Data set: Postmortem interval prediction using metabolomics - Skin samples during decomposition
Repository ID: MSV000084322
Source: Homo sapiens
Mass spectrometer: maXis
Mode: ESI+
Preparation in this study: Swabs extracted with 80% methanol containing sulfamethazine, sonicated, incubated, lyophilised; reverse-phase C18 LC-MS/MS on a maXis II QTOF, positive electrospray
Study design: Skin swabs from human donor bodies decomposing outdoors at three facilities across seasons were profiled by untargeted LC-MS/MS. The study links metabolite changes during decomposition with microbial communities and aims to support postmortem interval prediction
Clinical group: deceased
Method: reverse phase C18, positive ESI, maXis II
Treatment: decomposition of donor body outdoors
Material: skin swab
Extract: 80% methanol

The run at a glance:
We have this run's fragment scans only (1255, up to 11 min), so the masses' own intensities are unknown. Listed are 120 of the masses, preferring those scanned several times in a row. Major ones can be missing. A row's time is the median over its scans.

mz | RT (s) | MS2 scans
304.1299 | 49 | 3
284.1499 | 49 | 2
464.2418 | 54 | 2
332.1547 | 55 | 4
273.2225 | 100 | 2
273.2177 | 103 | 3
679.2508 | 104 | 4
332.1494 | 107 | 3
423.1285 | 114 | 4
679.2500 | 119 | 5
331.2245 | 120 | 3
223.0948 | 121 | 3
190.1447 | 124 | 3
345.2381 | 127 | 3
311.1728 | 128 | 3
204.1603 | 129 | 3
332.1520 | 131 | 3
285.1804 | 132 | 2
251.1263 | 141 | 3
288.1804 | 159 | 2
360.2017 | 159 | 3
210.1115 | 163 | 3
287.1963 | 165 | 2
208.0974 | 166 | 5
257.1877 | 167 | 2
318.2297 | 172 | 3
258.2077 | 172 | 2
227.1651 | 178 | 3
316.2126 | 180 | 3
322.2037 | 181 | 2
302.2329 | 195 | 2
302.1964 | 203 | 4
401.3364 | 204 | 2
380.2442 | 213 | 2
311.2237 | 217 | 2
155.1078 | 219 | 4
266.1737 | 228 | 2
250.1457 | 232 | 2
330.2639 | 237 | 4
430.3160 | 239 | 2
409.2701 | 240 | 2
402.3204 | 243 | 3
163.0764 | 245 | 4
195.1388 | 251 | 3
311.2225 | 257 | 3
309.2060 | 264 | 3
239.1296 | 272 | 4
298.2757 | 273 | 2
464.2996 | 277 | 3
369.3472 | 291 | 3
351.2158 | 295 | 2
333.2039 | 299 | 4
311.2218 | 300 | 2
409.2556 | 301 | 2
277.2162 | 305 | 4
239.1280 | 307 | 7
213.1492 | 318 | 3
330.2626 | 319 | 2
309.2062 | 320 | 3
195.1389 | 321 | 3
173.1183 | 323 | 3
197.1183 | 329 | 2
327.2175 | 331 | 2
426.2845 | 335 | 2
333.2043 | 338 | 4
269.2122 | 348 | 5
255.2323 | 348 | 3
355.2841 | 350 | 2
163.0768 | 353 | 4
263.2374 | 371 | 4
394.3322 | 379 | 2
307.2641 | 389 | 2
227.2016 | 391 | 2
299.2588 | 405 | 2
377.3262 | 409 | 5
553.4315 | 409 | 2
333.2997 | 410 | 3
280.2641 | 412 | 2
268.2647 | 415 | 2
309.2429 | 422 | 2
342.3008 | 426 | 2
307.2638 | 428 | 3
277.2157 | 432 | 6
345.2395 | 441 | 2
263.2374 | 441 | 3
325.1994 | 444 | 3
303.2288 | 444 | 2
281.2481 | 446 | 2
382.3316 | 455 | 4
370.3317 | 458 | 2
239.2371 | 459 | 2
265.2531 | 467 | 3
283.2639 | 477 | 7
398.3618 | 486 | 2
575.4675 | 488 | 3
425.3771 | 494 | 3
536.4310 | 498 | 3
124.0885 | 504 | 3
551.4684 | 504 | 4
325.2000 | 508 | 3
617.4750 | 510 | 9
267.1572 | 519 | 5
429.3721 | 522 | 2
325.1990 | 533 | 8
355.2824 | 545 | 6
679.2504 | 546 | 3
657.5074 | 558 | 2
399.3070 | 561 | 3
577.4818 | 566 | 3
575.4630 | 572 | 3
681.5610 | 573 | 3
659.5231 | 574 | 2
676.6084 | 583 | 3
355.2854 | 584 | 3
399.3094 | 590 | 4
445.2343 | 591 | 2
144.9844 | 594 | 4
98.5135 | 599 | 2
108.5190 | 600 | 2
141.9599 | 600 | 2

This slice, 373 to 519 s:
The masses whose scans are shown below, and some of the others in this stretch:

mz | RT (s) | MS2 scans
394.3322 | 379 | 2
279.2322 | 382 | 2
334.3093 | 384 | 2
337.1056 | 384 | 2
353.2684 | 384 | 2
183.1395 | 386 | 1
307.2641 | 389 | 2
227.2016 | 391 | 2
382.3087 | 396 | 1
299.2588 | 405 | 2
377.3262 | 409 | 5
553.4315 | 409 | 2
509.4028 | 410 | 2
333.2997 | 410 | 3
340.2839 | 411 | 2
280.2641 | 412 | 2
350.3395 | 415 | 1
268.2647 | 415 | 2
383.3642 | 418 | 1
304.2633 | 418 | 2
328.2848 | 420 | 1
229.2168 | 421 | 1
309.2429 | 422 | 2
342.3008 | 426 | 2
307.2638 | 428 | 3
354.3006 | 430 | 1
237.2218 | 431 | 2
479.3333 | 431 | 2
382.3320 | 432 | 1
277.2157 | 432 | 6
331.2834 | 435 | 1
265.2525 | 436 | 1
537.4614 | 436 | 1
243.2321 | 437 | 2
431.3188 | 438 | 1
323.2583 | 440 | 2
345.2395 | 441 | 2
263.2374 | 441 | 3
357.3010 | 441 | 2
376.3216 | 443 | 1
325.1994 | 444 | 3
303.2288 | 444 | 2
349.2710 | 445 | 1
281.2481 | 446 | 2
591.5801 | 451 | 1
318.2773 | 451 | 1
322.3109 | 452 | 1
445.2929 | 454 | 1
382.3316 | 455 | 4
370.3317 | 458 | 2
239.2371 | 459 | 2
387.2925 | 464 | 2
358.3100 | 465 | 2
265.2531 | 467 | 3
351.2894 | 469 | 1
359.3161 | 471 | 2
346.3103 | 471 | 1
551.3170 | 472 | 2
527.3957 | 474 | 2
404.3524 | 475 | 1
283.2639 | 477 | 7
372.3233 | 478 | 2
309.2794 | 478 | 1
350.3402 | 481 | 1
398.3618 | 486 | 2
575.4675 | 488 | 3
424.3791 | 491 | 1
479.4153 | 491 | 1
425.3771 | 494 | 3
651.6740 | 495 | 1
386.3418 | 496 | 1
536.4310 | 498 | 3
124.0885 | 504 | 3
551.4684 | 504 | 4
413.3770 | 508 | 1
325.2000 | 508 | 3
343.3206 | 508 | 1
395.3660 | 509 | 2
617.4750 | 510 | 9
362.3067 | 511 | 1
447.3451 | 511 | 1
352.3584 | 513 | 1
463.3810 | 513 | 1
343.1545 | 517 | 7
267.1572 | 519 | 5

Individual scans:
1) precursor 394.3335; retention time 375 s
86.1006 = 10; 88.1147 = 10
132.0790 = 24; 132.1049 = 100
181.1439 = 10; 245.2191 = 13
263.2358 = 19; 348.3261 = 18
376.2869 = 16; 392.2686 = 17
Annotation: No confident match or formula.

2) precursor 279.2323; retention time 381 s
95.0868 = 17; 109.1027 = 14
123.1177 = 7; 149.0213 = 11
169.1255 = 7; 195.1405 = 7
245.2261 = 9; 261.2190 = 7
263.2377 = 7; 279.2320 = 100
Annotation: Composition C18H31O2+; not identified further.

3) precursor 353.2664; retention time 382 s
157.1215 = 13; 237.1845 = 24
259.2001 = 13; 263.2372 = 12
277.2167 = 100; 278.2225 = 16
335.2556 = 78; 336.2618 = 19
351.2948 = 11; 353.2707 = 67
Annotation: Best ion formula, uncertain: C21H37O4+. Estimated probability 0.87.
Fragment ions:
157.1215: C9H17O2+ loss of C12H20O2
237.1845: C15H25O2+ loss of C6H12O2
263.2372: C18H31O+ loss of C3H6O3
277.2167: C18H29O2+ loss of C3H8O2
335.2556: C21H35O3+ loss of H2O
353.2707: C21H37O4+ (precursor)

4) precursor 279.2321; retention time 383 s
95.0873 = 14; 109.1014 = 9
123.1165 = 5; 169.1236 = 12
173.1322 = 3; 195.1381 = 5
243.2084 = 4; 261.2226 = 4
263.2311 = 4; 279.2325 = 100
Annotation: Composition C18H31O2+; not identified further. Estimated probability 0.99.
Fragment ions:
95.0873: C7H11+ loss of C11H20O2
109.1014: C8H13+ loss of C10H18O2
123.1165: C9H15+ loss of C9H16O2
169.1236: C10H17O2+ loss of C8H14
195.1381: C12H19O2+ loss of C6H12
243.2084: C18H27+ loss of 2 H2O
261.2226: C18H29O+ loss of H2O
279.2325: C18H31O2+ (precursor)

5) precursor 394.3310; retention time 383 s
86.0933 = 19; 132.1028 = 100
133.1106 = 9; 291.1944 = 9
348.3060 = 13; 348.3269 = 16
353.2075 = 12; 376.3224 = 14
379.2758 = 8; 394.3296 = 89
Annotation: C24H44NO3+; most likely C24H43NO3 as [M+H]+. No structure assigned. Estimated probability 0.83.
Fragment ions:
132.1028: C6H14NO2+
348.3269: C23H42NO+ loss of CH2O2
376.3224: C24H42NO2+ loss of H2O
394.3296: C24H44NO3+ (precursor)

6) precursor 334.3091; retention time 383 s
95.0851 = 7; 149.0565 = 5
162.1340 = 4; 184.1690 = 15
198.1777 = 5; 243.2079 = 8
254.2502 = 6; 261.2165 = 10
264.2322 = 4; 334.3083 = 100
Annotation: Best ion formula, uncertain: C22H40NO+. This spectrum alone may not be enough to confirm it.

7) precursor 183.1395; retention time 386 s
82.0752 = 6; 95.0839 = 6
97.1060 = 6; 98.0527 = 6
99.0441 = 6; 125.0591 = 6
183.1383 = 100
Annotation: C11H19O2+; most likely C11H18O2 as [M+H]+. No structure assigned. This scan alone may not settle the call. Estimated probability 0.71.
Possible structures for C11H18O2 [M+H]+ (probability):
Linalyl formate, C=CC(C)(CCC=C(C)C)OC=O (0.24)
methyl 3-ethenyl-2,5-dimethylhex-4-enoate, C=CC(C=C(C)C)C(C)C(=O)OC (0.04)
3-ethyl-1,8-dimethyl-2,9-dioxabicyclo[3.3.1]non-7-ene, CCC1CC2CC=C(C)C(C)(O1)O2 (0.03)
none of these (0.69)
Fragment ions:
95.0839: C7H11+ loss of C4H8O2
99.0441: C5H7O2+ loss of C6H12
125.0591: C7H9O2+ loss of C4H10
183.1383: C11H19O2+ (precursor)

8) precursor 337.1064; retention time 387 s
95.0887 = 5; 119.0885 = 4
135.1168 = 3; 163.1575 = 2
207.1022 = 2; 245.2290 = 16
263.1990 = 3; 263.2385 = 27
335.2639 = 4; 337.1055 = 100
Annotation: Best ion formula, uncertain: C18H18NaO5+. Another ion of the same compound would help confirm this.

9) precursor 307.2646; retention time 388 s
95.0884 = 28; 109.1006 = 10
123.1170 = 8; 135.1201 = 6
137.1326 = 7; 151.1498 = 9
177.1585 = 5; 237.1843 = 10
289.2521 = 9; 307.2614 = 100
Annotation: Composition C20H35O2+; not identified further.

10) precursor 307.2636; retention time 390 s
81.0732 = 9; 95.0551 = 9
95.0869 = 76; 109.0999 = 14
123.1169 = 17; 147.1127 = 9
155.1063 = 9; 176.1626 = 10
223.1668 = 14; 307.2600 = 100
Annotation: Composition C20H35O2+; not identified further. Estimated probability 0.96.
Fragment ions:
95.0869: C7H11+
109.0999: C8H13+ loss of C12H22O2
123.1169: C9H15+ loss of C11H20O2
155.1063: C9H15O2+ loss of C11H20
307.2600: C20H35O2+ (precursor)

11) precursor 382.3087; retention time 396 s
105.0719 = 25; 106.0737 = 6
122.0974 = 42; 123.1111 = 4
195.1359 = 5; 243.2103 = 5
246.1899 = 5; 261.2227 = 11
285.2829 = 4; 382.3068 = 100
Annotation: A weak lead: FA 18:3 amide of phenethylamine, C26H39NO, [M+H]+. Estimated probability 0.58.
Fragment ions:
122.0974: C8H12N+
243.2103: C18H27+ loss of C8H13NO
261.2227: C18H29O+ loss of C8H11N
382.3068: C26H40NO+ (precursor)

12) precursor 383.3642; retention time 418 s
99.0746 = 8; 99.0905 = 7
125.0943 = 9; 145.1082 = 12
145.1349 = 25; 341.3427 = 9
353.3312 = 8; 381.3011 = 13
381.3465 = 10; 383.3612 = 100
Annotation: Low-mass fragments fit 99.0905 C5H11N2+.

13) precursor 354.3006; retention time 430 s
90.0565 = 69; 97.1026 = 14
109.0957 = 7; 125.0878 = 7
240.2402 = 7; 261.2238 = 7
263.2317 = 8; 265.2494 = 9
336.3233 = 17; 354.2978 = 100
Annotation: Composition C21H40NO3+; not identified further. Estimated probability 0.94. Class: Carboxylic acids and derivatives.
Fragment ions:
90.0565: C3H8NO2+
97.1026: C7H13+
261.2238: C18H29O+
354.2978: C21H40NO3+ (precursor)

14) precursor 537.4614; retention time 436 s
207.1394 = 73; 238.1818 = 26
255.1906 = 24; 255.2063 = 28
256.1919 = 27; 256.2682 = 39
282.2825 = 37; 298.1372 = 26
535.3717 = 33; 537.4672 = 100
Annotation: Not annotated.

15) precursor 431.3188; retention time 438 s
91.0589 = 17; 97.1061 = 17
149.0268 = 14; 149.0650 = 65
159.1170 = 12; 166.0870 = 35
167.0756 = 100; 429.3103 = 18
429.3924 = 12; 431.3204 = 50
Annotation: Not annotated.

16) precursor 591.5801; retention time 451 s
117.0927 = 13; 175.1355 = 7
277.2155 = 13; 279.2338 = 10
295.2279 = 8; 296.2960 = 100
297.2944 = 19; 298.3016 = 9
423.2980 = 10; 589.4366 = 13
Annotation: Possibly a dimer of the ion at 296.2960. Low-mass fragments fit 117.0927 C6H13O2+. Candidate ion formulas, none certain: C38H75N2O2+, score 0.35.

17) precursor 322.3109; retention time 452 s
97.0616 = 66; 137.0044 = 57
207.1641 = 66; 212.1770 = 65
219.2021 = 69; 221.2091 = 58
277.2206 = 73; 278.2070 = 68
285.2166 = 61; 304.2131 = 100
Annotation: Not annotated.

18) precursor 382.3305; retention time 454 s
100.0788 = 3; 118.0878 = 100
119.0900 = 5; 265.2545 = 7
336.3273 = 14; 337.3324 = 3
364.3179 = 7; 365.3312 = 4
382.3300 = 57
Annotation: Composition C23H44NO3+; not identified further. Estimated probability 1.00. Class: Carboxylic acids and derivatives.
Fragment ions:
118.0878: C5H12NO2+
265.2545: C18H33O+ loss of C5H11NO2
336.3273: C22H42NO+ loss of CH2O2
364.3179: C23H42NO2+ loss of H2O
382.3300: C23H44NO3+ (precursor)

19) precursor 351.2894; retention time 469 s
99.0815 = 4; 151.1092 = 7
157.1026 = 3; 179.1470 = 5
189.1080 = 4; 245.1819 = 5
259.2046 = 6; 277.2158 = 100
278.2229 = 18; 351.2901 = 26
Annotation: Composition C22H39O3+; not identified further. Estimated probability 0.98.
Fragment ions:
99.0815: C6H11O+
277.2158: C18H29O2+ loss of C4H10O
351.2901: C22H39O3+ (precursor)

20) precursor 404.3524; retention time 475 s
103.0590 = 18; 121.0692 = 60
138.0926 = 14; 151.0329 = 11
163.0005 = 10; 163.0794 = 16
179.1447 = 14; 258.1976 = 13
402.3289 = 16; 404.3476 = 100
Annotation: Best ion formula, uncertain: C26H46NO2+. Much of the strong signal is not assigned to this ion.

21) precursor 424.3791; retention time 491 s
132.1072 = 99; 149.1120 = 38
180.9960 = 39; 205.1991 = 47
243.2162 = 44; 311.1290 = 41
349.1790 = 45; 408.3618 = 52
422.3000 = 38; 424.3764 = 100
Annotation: No annotation.

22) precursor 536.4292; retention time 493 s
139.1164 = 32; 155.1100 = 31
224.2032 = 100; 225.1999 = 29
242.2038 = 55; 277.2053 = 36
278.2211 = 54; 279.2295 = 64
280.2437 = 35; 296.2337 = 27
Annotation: Not annotated.

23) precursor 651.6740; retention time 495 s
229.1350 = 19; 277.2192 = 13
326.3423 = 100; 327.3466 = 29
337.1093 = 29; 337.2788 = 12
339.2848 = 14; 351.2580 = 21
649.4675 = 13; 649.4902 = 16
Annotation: Best ion formula, uncertain: C42H87N2O2+. Another ion of the same compound would help confirm this.

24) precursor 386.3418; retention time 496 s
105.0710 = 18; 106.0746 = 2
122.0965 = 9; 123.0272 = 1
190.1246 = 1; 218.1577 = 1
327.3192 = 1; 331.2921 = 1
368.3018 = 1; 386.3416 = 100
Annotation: C26H44NO+; most likely C26H43NO as [M+H]+. No structure assigned. Estimated probability 0.95.
Fragment ions:
105.0710: C8H9+
122.0965: C8H12N+
190.1246: C12H16NO+ loss of C14H28
386.3416: C26H44NO+ (precursor)

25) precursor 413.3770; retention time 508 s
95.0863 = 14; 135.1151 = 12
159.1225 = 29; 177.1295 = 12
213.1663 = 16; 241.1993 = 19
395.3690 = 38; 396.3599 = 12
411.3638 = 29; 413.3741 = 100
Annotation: Best ion formula, uncertain: C29H49O+.

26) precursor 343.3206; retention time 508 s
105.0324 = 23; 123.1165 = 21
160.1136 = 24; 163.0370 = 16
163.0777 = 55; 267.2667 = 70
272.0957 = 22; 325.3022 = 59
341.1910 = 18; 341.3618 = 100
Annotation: Composition C21H43O3+; not identified further. This scan alone may not settle the call. Much of the strong signal is not assigned to this ion.

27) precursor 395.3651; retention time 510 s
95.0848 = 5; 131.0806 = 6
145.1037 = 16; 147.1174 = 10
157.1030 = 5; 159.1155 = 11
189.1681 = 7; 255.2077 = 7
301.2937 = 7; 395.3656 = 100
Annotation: Best ion formula, uncertain: C29H47+. This scan alone may not settle the call.

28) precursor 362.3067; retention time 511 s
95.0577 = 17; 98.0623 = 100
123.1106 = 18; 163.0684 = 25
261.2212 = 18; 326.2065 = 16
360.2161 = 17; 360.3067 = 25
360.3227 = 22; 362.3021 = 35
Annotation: Best ion formula, uncertain: C23H40NO2+. This scan alone may not settle the call. Much of the strong signal is not assigned to this ion.

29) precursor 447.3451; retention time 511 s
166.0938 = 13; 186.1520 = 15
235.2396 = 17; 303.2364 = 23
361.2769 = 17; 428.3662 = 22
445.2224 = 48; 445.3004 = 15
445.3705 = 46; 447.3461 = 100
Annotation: Best ion formula, uncertain: C26H48NaO4+. Another ion of the same compound would help confirm this. Much of the strong signal is not assigned to this ion.

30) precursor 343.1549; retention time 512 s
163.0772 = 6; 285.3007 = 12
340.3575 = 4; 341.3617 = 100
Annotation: Best ion formula, uncertain: C20H23O5+. This scan alone may not settle the call. Much of the strong signal is not assigned to this ion.

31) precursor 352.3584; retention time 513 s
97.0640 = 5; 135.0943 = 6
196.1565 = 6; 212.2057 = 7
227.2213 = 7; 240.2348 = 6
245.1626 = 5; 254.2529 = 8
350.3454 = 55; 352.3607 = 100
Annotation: Candidate ion formulas, none certain: C23H46NO+, score 0.31.

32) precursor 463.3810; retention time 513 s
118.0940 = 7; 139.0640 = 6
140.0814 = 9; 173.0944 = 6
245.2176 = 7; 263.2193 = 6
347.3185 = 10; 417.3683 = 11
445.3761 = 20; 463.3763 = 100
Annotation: Best ion formula, uncertain: C29H51O4+. This scan alone may not settle the call.

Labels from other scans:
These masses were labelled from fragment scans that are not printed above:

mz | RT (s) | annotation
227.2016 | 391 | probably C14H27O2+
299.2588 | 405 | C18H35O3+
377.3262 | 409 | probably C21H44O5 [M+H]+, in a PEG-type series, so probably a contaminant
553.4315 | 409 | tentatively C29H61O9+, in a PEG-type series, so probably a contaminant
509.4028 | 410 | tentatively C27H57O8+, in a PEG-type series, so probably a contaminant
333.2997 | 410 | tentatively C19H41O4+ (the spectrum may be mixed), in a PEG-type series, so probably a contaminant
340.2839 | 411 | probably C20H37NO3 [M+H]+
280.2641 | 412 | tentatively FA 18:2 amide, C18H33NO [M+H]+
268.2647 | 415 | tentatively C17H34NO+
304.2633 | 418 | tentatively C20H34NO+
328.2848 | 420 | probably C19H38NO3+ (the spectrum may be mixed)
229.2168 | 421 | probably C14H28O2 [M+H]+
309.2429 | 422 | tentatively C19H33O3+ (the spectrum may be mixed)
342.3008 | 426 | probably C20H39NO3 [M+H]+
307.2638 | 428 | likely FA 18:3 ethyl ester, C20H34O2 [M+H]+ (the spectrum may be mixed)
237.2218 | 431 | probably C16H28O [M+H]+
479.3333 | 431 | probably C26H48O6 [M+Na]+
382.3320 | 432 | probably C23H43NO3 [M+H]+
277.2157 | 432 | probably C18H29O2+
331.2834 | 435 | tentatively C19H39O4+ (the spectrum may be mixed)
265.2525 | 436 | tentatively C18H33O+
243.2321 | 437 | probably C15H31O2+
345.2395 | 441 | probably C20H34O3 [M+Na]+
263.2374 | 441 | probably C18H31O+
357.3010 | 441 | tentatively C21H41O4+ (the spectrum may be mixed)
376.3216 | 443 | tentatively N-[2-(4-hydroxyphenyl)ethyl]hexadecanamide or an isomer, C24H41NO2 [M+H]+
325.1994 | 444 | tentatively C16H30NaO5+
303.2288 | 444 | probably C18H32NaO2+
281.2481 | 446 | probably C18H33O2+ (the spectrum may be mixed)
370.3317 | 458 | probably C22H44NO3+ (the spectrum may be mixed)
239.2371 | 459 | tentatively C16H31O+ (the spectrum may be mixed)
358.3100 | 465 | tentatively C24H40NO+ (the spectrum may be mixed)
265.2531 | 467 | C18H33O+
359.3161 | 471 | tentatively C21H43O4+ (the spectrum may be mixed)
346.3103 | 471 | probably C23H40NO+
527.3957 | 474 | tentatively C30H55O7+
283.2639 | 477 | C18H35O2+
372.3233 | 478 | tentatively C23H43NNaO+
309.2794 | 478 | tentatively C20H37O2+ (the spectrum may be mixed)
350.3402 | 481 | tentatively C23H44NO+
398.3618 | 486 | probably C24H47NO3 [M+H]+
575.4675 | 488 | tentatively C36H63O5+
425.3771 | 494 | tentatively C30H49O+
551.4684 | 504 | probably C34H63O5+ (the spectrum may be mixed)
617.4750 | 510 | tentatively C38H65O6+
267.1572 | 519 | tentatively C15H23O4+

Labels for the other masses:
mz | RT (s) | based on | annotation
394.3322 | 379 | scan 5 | probably C24H43NO3 [M+H]+
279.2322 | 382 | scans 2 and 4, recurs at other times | probably C18H31O2+ (perhaps background, or a peak's tail)
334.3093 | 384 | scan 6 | tentatively C22H40NO+
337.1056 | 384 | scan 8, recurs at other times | tentatively C18H18NaO5+ (perhaps background, or a peak's tail)
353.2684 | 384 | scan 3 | tentatively C21H37O4+
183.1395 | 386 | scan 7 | probably C11H18O2 [M+H]+
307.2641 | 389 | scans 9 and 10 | probably C20H35O2+
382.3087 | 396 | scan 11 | tentatively FA 18:3 amide of phenethylamine, C26H39NO [M+H]+
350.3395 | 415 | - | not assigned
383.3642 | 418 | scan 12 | not assigned
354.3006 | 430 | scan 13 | C21H40NO3+
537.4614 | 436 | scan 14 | not assigned
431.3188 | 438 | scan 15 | not assigned
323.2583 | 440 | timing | probably [M+H]+ of the molecule that gives 345.2395 (C20H34O3)
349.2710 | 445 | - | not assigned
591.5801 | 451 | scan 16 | not assigned
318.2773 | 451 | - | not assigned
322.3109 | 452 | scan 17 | not assigned
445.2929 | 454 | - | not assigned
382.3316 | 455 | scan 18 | C23H44NO3+
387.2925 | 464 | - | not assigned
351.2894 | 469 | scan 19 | C22H39O3+
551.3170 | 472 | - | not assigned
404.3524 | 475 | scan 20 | tentatively C26H46NO2+ (the spectrum may be mixed)
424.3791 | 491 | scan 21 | not assigned
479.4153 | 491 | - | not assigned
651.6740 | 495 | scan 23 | tentatively C42H87N2O2+
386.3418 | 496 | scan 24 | probably C26H43NO [M+H]+
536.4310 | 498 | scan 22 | not assigned
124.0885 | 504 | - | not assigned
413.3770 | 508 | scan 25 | tentatively C29H49O+
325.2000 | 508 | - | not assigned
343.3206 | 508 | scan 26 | probably C21H43O3+ (the spectrum may be mixed)
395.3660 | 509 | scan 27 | tentatively C29H47+
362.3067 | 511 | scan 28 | tentatively C23H40NO2+ (the spectrum may be mixed)
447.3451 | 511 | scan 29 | tentatively C26H48NaO4+ (the spectrum may be mixed)
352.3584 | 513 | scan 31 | not assigned
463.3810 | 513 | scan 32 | tentatively C29H51O4+
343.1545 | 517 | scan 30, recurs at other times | tentatively C20H23O5+ (the spectrum may be mixed) (perhaps background, or a peak's tail)

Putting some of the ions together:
- At 441 s, 2 masses probably come from one molecule, C20H34O3: 345.2395 [M+Na]+ and 323.2583 [M+H]+.